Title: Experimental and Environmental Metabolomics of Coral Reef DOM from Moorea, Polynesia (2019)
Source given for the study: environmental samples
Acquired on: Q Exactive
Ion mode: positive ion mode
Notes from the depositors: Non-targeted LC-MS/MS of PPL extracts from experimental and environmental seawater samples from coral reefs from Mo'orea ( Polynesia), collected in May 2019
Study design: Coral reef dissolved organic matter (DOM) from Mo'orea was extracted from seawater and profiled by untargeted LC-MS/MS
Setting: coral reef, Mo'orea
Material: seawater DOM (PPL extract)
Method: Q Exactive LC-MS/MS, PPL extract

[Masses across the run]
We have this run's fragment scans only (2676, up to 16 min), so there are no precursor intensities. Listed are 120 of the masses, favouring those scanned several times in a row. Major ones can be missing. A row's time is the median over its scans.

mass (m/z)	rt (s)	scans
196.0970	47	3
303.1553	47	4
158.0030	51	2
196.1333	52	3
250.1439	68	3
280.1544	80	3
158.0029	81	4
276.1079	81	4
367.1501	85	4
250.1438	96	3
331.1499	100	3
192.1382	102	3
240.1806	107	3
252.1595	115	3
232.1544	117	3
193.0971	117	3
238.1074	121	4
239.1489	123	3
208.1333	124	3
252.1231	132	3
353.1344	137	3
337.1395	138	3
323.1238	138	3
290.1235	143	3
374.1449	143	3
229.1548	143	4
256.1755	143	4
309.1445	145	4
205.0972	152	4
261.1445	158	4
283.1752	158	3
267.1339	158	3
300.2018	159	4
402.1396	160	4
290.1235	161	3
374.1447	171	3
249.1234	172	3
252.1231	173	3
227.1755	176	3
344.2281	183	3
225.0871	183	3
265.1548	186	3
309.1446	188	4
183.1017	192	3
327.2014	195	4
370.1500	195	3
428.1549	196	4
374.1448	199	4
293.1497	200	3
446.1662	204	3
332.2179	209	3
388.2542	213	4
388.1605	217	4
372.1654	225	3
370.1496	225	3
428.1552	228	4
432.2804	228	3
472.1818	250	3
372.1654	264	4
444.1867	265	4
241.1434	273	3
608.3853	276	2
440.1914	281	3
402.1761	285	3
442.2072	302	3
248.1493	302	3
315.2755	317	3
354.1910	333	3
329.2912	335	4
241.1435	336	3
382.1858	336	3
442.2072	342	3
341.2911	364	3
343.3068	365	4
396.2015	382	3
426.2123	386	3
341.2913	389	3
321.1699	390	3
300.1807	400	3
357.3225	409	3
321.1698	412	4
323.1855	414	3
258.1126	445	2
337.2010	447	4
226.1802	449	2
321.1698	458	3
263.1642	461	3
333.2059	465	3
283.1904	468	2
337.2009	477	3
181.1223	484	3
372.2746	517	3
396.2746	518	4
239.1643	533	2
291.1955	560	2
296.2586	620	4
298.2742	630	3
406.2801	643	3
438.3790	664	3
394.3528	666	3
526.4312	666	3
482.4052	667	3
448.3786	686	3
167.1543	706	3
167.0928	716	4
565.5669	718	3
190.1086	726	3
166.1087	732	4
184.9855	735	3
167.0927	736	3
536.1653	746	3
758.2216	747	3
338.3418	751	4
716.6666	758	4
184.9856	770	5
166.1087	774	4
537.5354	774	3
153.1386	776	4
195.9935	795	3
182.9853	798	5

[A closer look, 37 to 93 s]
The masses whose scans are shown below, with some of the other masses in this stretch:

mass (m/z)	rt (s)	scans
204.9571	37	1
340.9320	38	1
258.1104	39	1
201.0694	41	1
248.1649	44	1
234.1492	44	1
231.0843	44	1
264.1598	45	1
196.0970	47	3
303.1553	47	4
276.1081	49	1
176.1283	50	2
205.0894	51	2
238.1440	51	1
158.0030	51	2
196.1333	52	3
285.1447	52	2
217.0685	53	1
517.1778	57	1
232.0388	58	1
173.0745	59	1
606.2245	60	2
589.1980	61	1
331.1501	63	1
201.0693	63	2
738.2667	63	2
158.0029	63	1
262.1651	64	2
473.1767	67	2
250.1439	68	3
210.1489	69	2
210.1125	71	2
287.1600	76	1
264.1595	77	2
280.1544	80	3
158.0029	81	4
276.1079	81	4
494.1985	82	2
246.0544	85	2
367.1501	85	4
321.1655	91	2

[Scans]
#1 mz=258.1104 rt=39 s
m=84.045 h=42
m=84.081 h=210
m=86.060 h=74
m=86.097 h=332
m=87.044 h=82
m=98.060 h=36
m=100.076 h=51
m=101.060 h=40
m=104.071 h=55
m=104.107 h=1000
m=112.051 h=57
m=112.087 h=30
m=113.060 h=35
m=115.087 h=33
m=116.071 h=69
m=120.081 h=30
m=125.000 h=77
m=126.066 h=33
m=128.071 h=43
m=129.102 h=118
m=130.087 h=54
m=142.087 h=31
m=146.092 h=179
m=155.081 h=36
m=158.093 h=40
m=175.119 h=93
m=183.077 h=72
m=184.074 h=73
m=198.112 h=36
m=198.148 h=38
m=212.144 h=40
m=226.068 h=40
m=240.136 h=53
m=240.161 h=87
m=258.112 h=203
Composition C8H21NO6P+; not identified further. Confidence 0.92.
Peak assignments:
m/z 84.045 C4H6NO+
m/z 84.081 C5H10N+
m/z 86.060 C4H8NO+
m/z 86.097 C5H12N+ (C3H9O6P lost)
m/z 87.044 C4H7O2+
m/z 100.076 C5H10NO+
m/z 104.071 C4H10NO2+ (C4H11O4P lost)
m/z 104.107 C5H14NO+ (C3H7O5P lost)
m/z 116.071 C5H10NO2+
m/z 125.000 C2H6O4P+ (C6H15NO2 lost)
m/z 128.071 C6H10NO2+
m/z 130.087 C6H12NO2+
m/z 184.074 C5H15NO4P+ (C3H6O2 lost)
m/z 258.112 C8H21NO6P+ (precursor)

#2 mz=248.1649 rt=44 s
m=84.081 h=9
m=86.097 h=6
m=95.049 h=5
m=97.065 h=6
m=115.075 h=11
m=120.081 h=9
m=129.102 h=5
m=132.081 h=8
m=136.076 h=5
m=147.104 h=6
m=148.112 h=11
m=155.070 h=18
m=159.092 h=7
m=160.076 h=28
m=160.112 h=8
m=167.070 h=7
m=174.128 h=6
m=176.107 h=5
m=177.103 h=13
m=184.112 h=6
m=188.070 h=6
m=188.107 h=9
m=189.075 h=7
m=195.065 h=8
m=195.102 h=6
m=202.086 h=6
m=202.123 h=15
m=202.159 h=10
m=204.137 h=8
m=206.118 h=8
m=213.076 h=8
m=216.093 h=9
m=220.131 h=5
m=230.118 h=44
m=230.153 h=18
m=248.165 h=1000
Ion formula probably C15H22NO2+. Confidence 0.83.
Peak assignments:
m/z 84.081 C5H10N+ (C10H12O2 lost)
m/z 86.097 C5H12N+ (C10H10O2 lost)
m/z 95.049 C6H7O+ (C9H15NO lost)
m/z 97.065 C6H9O+ (C9H13NO lost)
m/z 115.075 C6H11O2+ (C9H11N lost)
m/z 120.081 C8H10N+ (C7H12O2 lost)
m/z 132.081 C9H10N+ (C6H12O2 lost)
m/z 136.076 C8H10NO+ (C7H12O lost)
m/z 147.104 C10H13N+•
m/z 148.112 C10H14N+ (C5H8O2 lost)
m/z 160.076 C10H10NO+ (C5H12O lost)
m/z 160.112 C11H14N+ (C4H8O2 lost)
m/z 174.128 C12H16N+ (C3H6O2 lost)
m/z 176.107 C11H14NO+ (C4H8O lost)
m/z 184.112 C13H14N+
m/z 188.107 C12H14NO+ (C3H8O lost)
m/z 202.123 C13H16NO+ (C2H6O lost)
m/z 202.159 C14H20N+ (CH2O2 lost)
m/z 204.137 C13H18NO+ (C2H4O lost)
m/z 206.118 C12H16NO2+ (C3H6 lost)
m/z 230.153 C15H20NO+ (H2O lost)
m/z 248.165 C15H22NO2+ (precursor)

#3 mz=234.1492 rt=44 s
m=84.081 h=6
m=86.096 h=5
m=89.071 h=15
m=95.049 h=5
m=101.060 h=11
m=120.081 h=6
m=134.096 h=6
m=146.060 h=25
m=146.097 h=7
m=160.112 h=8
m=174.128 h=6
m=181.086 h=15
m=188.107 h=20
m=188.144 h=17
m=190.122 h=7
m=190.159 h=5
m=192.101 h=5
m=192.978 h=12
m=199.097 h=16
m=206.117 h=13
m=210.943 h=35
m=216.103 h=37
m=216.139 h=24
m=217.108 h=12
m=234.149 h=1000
Composition C14H20NO2+; not identified further. This scan alone may not settle the call. Confidence 0.96.
Peak assignments:
m/z 84.081 C5H10N+ (C9H10O2 lost)
m/z 86.096 C5H12N+ (C9H8O2 lost)
m/z 95.049 C6H7O+ (C8H13NO lost)
m/z 101.060 C5H9O2+ (C9H11N lost)
m/z 120.081 C8H10N+ (C6H10O2 lost)
m/z 134.096 C9H12N+ (C5H8O2 lost)
m/z 146.060 C9H8NO+ (C5H12O lost)
m/z 146.097 C10H12N+ (C4H8O2 lost)
m/z 160.112 C11H14N+ (C3H6O2 lost)
m/z 174.128 C12H16N+ (C2H4O2 lost)
m/z 188.107 C12H14NO+ (C2H6O lost)
m/z 188.144 C13H18N+ (CH2O2 lost)
m/z 190.122 C12H16NO+ (C2H4O lost)
m/z 190.159 C13H20N+ (CO2 lost)
m/z 192.101 C11H14NO2+ (C3H6 lost)
m/z 206.117 C12H16NO2+ (C2H4 lost)
m/z 216.139 C14H18NO+ (H2O lost)
m/z 234.149 C14H20NO2+ (precursor)

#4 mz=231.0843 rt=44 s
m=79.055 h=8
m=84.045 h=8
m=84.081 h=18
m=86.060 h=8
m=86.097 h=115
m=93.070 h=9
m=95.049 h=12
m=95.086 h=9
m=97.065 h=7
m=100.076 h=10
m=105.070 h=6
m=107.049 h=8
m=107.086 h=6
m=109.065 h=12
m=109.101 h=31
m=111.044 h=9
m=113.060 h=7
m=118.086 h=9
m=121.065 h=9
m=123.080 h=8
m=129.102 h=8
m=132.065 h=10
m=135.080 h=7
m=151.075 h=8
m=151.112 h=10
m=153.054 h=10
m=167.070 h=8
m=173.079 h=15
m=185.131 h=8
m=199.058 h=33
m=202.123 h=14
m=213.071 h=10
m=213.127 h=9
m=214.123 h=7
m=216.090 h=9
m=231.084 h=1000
Precursor loses CH4O to 199.058. Fragments with one fitting formula: 153.054 C8H9O3+, 121.065 C8H9O+, 113.060 C6H9O2+, 107.086 C8H11+, 107.049 C7H7O+, 105.070 C8H9+, 100.076 C5H10NO+, 95.049 C6H7O+, 93.070 C7H9+, 86.060 C4H8NO+, 84.081 C5H10N+, 84.045 C4H6NO+, 79.055 C6H7+. Commonly read as 84.081 (lysine or pipecolate immonium), though other structures fit.

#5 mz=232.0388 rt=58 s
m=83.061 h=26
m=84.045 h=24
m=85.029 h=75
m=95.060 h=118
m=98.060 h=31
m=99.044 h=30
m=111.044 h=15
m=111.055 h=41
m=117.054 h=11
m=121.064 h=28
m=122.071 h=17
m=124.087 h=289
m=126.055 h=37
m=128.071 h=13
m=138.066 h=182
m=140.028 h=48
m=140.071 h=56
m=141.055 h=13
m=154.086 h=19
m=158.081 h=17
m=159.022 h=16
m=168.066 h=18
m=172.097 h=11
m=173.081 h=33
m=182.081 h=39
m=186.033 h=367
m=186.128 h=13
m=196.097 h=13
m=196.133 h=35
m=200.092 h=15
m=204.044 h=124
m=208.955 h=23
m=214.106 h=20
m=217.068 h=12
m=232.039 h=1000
Likely formula C7H9N3O4S ([M+H]+, ion C7H10N3O4S+). Confidence 0.79.
Peak assignments:
m/z 83.061 C4H7N2+ (C3H3NO4S lost)
m/z 84.045 C4H6NO+ (C3H4N2O3S lost)
m/z 85.029 C4H5O2+ (C3H5N3O2S lost)
m/z 95.060 C5H7N2+ (C2H3NO4S lost)
m/z 98.060 C5H8NO+ (C2H2N2O3S lost)
m/z 99.044 C5H7O2+ (C2H3N3O2S lost)
m/z 111.044 C6H7O2+ (CH3N3O2S lost)
m/z 111.055 C5H7N2O+ (C2H3NO3S lost)
m/z 122.071 C6H8N3+ (CH2O4S lost)
m/z 124.087 C6H10N3+ (CO4S lost)
m/z 126.055 C6H8NO2+ (CH2N2O2S lost)
m/z 138.066 C6H8N3O+ (CH2O3S lost)
m/z 140.028 C5H6N3S+ (C2H4O4 lost)
m/z 159.022 C5H7N2O2S+ (C2H3NO2 lost)
m/z 186.033 C6H8N3O2S+ (CH2O2 lost)
m/z 204.044 C6H10N3O3S+ (CO lost)
m/z 232.039 C7H10N3O4S+ (precursor)

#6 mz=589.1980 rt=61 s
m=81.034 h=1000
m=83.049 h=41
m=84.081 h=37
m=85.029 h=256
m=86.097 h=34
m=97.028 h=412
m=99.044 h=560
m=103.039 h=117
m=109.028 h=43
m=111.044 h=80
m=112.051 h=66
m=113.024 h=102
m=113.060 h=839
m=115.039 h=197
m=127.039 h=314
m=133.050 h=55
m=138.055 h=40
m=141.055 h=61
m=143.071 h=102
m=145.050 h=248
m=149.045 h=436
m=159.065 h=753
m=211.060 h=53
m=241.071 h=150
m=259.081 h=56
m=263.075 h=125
Ion formula probably C22H37O18+. Confidence 0.70.
Peak assignments:
m/z 81.034 C5H5O+
m/z 83.049 C5H7O+
m/z 85.029 C4H5O2+
m/z 97.028 C5H5O2+
m/z 99.044 C5H7O2+
m/z 103.039 C4H7O3+
m/z 109.028 C6H5O2+
m/z 111.044 C6H7O2+
m/z 113.024 C5H5O3+
m/z 113.060 C6H9O2+
m/z 115.039 C5H7O3+
m/z 127.039 C6H7O3+
m/z 133.050 C5H9O4+
m/z 141.055 C7H9O3+
m/z 143.071 C7H11O3+
m/z 145.050 C6H9O4+
m/z 149.045 C5H9O5+
m/z 159.065 C7H11O4+
m/z 211.060 C10H11O5+
m/z 241.071 C11H13O6+
m/z 259.081 C11H15O7+
m/z 263.075 C10H15O8+

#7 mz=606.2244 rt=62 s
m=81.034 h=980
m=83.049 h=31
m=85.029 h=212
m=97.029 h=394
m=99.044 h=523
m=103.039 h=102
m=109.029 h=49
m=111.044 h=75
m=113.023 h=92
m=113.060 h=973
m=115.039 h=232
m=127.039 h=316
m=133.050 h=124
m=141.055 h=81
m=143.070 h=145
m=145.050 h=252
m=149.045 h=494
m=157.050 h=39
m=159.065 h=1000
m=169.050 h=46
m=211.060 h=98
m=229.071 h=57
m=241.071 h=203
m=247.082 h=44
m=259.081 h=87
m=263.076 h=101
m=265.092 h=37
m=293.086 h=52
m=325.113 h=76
Likely formula C22H36O18 ([M+NH4]+, ion C22H40NO18+). Confidence 0.87.
Peak assignments:
m/z 81.034 C5H5O+
m/z 85.029 C4H5O2+
m/z 97.029 C5H5O2+
m/z 99.044 C5H7O2+
m/z 103.039 C4H7O3+
m/z 109.029 C6H5O2+
m/z 111.044 C6H7O2+
m/z 113.023 C5H5O3+
m/z 113.060 C6H9O2+
m/z 115.039 C5H7O3+
m/z 127.039 C6H7O3+
m/z 133.050 C5H9O4+
m/z 141.055 C7H9O3+
m/z 143.070 C7H11O3+
m/z 145.050 C6H9O4+
m/z 149.045 C5H9O5+
m/z 159.065 C7H11O4+
m/z 169.050 C8H9O4+
m/z 211.060 C10H11O5+
m/z 229.071 C10H13O6+
m/z 241.071 C11H13O6+
m/z 247.082 C10H15O7+
m/z 259.081 C11H15O7+
m/z 263.076 C10H15O8+
m/z 293.086 C11H17O9+
m/z 325.113 C12H21O10+

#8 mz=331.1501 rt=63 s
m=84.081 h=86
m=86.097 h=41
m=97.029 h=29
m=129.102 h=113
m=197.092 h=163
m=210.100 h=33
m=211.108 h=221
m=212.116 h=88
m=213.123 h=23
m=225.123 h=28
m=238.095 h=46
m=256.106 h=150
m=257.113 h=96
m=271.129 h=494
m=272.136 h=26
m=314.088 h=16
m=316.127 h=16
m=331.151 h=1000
Likely formula C14H22N2O7 ([M+H]+, ion C14H23N2O7+). Confidence 0.96.
Peak assignments:
m/z 84.081 C5H10N+
m/z 86.097 C5H12N+
m/z 97.029 C5H5O2+
m/z 129.102 C6H13N2O+
m/z 197.092 C9H13N2O3+ (C5H10O4 lost)
m/z 211.108 C10H15N2O3+ (C4H8O4 lost)
m/z 212.116 C10H16N2O3+•
m/z 213.123 C10H17N2O3+ (C4H6O4 lost)
m/z 225.123 C11H17N2O3+ (C3H6O4 lost)
m/z 256.106 C11H16N2O5+•
m/z 257.113 C11H17N2O5+ (C3H6O2 lost)
m/z 271.129 C12H19N2O5+ (C2H4O2 lost)
m/z 331.151 C14H23N2O7+ (precursor)

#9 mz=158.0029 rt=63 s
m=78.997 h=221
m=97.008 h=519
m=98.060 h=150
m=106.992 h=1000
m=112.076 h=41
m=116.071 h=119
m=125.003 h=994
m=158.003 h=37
No annotation.

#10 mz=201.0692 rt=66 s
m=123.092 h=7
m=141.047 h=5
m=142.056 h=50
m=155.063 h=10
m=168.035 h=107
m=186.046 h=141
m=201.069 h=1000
Likely formula C8H12N2O2S ([M+H]+, ion C8H13N2O2S+). Confidence 0.87.
Peak assignments:
m/z 123.092 C7H11N2+ (CH2O2S lost)
m/z 155.063 C7H11N2S+ (CH2O2 lost)
m/z 168.035 C7H8N2OS+•
m/z 186.046 C7H10N2O2S+•
m/z 201.069 C8H13N2O2S+ (precursor)

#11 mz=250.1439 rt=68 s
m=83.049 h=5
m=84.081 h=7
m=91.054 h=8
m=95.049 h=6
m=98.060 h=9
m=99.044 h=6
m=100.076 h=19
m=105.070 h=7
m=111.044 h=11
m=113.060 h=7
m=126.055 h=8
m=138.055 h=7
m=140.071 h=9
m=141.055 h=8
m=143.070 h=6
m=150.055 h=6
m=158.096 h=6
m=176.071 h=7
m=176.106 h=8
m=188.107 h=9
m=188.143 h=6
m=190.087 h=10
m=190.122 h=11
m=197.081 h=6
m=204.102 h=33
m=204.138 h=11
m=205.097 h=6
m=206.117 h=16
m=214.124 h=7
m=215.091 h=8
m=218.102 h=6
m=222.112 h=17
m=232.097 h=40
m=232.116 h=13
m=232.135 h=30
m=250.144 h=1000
Composition C14H20NO3+; not identified further. Confidence 1.00.
Peak assignments:
m/z 83.049 C5H7O+ (C9H13NO2 lost)
m/z 84.081 C5H10N+ (C9H10O3 lost)
m/z 91.054 C7H7+ (C7H13NO3 lost)
m/z 95.049 C6H7O+ (C8H13NO2 lost)
m/z 98.060 C5H8NO+ (C9H12O2 lost)
m/z 99.044 C5H7O2+ (C9H13NO lost)
m/z 100.076 C5H10NO+ (C9H10O2 lost)
m/z 105.070 C8H9+ (C6H11NO3 lost)
m/z 111.044 C6H7O2+ (C8H13NO lost)
m/z 113.060 C6H9O2+ (C8H11NO lost)
m/z 126.055 C6H8NO2+ (C8H12O lost)
m/z 138.055 C7H8NO2+ (C7H12O lost)
m/z 140.071 C7H10NO2+ (C7H10O lost)
m/z 141.055 C7H9O3+ (C7H11N lost)
m/z 143.070 C7H11O3+ (C7H9N lost)
m/z 150.055 C8H8NO2+ (C6H12O lost)
m/z 158.096 C11H12N+ (C3H8O3 lost)
m/z 176.071 C10H10NO2+ (C4H10O lost)
m/z 176.106 C11H14NO+ (C3H6O2 lost)
m/z 188.107 C12H14NO+ (C2H6O2 lost)
m/z 188.143 C13H18N+ (CH2O3 lost)
m/z 190.087 C11H12NO2+ (C3H8O lost)
m/z 204.102 C12H14NO2+ (C2H6O lost)
m/z 204.138 C13H18NO+ (CH2O2 lost)
m/z 206.117 C12H16NO2+ (C2H4O lost)
m/z 222.112 C12H16NO3+ (C2H4 lost)
m/z 250.144 C14H20NO3+ (precursor)

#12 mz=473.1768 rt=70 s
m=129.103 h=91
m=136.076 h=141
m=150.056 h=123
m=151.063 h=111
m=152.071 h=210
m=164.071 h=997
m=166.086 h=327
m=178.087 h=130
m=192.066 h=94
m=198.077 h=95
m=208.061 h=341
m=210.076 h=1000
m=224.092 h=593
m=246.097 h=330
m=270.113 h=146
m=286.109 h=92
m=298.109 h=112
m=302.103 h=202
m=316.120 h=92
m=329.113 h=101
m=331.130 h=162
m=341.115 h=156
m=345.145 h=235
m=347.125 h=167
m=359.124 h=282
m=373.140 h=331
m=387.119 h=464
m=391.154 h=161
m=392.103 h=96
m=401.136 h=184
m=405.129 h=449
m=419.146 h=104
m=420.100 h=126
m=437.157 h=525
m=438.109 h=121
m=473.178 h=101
Likely calcium adduct ion: CaC16H35NO12+. Confidence 0.56.

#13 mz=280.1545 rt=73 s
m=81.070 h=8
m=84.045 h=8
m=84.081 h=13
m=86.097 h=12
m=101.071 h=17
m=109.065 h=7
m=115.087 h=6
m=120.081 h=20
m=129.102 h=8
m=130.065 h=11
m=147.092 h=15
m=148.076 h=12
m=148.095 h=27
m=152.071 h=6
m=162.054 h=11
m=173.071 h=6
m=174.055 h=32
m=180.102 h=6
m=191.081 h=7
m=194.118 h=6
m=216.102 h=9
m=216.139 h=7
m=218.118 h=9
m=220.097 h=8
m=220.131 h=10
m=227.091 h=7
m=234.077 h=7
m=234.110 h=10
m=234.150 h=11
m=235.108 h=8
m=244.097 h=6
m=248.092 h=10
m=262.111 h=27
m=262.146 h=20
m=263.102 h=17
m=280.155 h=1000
Ion formula probably C15H22NO4+.

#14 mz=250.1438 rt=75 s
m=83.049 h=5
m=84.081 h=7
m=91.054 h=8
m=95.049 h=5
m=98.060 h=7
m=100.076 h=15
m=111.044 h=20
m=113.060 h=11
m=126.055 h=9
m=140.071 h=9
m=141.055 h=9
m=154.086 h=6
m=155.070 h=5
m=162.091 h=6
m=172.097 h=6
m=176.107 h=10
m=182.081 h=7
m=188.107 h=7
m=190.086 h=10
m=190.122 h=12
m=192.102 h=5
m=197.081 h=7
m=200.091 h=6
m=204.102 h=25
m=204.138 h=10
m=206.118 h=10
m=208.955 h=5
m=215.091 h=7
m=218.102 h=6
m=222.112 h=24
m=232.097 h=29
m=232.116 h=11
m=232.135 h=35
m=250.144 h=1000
Composition C14H20NO3+; not identified further. Confidence 1.00.
Peak assignments:
m/z 83.049 C5H7O+ (C9H13NO2 lost)
m/z 84.081 C5H10N+ (C9H10O3 lost)
m/z 91.054 C7H7+ (C7H13NO3 lost)
m/z 95.049 C6H7O+ (C8H13NO2 lost)
m/z 98.060 C5H8NO+ (C9H12O2 lost)
m/z 100.076 C5H10NO+ (C9H10O2 lost)
m/z 111.044 C6H7O2+ (C8H13NO lost)
m/z 113.060 C6H9O2+ (C8H11NO lost)
m/z 126.055 C6H8NO2+ (C8H12O lost)
m/z 140.071 C7H10NO2+ (C7H10O lost)
m/z 141.055 C7H9O3+ (C7H11N lost)
m/z 154.086 C8H12NO2+ (C6H8O lost)
m/z 155.070 C8H11O3+ (C6H9N lost)
m/z 162.091 C10H12NO+ (C4H8O2 lost)
m/z 172.097 C8H14NO3+ (C6H6 lost)
m/z 176.107 C11H14NO+ (C3H6O2 lost)
m/z 182.081 C9H12NO3+ (C5H8 lost)
m/z 188.107 C12H14NO+ (C2H6O2 lost)
m/z 190.086 C11H12NO2+ (C3H8O lost)
m/z 190.122 C12H16NO+ (C2H4O2 lost)
m/z 192.102 C11H14NO2+ (C3H6O lost)
m/z 204.102 C12H14NO2+ (C2H6O lost)
m/z 204.138 C13H18NO+ (CH2O2 lost)
m/z 206.118 C12H16NO2+ (C2H4O lost)
m/z 222.112 C12H16NO3+ (C2H4 lost)
m/z 250.144 C14H20NO3+ (precursor)

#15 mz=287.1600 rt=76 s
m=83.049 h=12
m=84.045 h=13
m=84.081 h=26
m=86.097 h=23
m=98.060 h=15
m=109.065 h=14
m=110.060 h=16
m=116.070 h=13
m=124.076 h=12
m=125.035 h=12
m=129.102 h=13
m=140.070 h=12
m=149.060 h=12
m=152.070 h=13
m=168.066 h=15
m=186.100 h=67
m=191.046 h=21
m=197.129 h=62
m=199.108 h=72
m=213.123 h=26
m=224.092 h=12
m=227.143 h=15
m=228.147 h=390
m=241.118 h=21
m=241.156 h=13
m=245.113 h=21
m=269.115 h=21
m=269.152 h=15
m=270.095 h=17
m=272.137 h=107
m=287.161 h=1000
Likely formula C13H22N2O5 ([M+H]+, ion C13H23N2O5+). Confidence 0.92. Class: Carboxylic acids and derivatives.
Peak assignments:
m/z 84.081 C5H10N+
m/z 86.097 C5H12N+
m/z 110.060 C6H8NO+ (C7H15NO4 lost)
m/z 197.129 C10H17N2O2+ (C3H6O3 lost)
m/z 199.108 C9H15N2O3+ (C4H8O2 lost)
m/z 213.123 C10H17N2O3+ (C3H6O2 lost)
m/z 241.118 C11H17N2O4+ (C2H6O lost)
m/z 245.113 C10H17N2O5+ (C3H6 lost)
m/z 272.137 C12H20N2O5+•
m/z 287.161 C13H23N2O5+ (precursor)
Candidates for C13H22N2O5 [M+H]+, with the chance of each:
CCCNC1=C(OC)C(=NCC(=O)O)CC(O)(CO)C1: 0.12
COC1=C(NC(C)C)CC(O)(CO)CC1=NCC(=O)O (in silico): 0.08
CCN=C1CC(O)(CO)CC(NC(C)C(=O)O)=C1OC: 0.04
COC1=C(NC(C(=O)O)C(C)C)CC(O)(CO)CC1=N (in silico): 0.04
none of these: 0.72

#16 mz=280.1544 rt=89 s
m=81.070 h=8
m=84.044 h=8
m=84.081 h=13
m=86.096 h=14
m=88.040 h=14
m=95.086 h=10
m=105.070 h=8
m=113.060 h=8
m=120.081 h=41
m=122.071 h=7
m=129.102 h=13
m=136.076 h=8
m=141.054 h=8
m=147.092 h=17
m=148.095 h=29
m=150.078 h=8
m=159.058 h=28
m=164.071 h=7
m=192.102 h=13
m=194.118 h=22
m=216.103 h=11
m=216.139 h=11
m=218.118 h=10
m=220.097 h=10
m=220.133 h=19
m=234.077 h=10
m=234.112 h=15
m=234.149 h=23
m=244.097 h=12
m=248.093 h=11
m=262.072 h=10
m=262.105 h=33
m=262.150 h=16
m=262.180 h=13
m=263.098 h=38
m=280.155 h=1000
Ion formula probably C15H22NO4+. Confidence 0.79.
Peak assignments:
m/z 81.070 C6H9+ (C9H13NO4 lost)
m/z 84.044 C4H6NO+ (C11H16O3 lost)
m/z 84.081 C5H10N+ (C10H12O4 lost)
m/z 86.096 C5H12N+ (C10H10O4 lost)
m/z 88.040 C3H6NO2+ (C12H16O2 lost)
m/z 95.086 C7H11+ (C8H11NO4 lost)
m/z 105.070 C8H9+ (C7H13NO4 lost)
m/z 113.060 C6H9O2+ (C9H13NO2 lost)
m/z 120.081 C8H10N+ (C7H12O4 lost)
m/z 136.076 C8H10NO+ (C7H12O3 lost)
m/z 141.054 C7H9O3+ (C8H13NO lost)
m/z 164.071 C9H10NO2+ (C6H12O2 lost)
m/z 192.102 C11H14NO2+ (C4H8O2 lost)
m/z 194.118 C11H16NO2+ (C4H6O2 lost)
m/z 216.103 C13H14NO2+
m/z 216.139 C14H18NO+ (CH2O2 + H2O lost)
m/z 218.118 C13H16NO2+ (C2H6O2 lost)
m/z 220.097 C12H14NO3+ (C3H8O lost)
m/z 220.133 C13H18NO2+ (C2H4O2 lost)
m/z 234.149 C14H20NO2+ (CH2O2 lost)
m/z 280.155 C15H22NO4+ (precursor)

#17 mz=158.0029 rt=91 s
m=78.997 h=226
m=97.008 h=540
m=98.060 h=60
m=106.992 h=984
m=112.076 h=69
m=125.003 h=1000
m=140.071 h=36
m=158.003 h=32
No confident match or formula.

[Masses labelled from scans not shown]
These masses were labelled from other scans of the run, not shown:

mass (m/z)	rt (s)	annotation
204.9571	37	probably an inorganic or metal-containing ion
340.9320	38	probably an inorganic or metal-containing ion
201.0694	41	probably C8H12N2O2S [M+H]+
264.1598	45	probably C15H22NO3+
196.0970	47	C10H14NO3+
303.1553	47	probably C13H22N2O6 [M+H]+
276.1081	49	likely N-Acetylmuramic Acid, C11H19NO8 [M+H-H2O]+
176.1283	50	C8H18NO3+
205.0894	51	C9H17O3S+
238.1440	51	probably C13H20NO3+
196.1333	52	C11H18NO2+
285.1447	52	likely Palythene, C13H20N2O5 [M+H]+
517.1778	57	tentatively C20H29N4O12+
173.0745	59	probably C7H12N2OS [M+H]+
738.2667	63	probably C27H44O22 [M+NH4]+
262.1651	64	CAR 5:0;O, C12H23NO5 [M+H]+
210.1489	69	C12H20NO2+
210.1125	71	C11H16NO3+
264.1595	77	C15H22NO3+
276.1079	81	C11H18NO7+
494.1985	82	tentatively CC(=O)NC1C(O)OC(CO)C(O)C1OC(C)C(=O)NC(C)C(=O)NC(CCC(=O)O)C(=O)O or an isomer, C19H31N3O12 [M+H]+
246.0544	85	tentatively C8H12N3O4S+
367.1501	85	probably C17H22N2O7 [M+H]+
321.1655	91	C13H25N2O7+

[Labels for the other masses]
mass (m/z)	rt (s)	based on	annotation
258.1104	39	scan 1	C8H21NO6P+
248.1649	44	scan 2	tentatively C15H22NO2+
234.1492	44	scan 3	probably C14H20NO2+
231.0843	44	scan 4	unlabelled
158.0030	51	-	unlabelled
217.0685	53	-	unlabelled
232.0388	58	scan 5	probably C7H9N3O4S [M+H]+
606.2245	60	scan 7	probably C22H36O18 [M+NH4]+
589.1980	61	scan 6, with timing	probably [M+H]+ of the molecule that gives 606.2245 (C22H36O18)
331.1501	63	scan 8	probably C14H22N2O7 [M+H]+
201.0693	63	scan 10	probably C8H12N2O2S [M+H]+
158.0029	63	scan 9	unlabelled
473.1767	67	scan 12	probably a calcium adduct ion
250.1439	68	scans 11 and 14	C14H20NO3+
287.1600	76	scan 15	probably C13H22N2O5 [M+H]+
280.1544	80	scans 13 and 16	tentatively C15H22NO4+
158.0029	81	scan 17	unlabelled

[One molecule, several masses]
- At 60 s, 2 masses probably come from one molecule, C22H36O18: 606.2245 [M+NH4]+ and 589.1980 [M+H]+.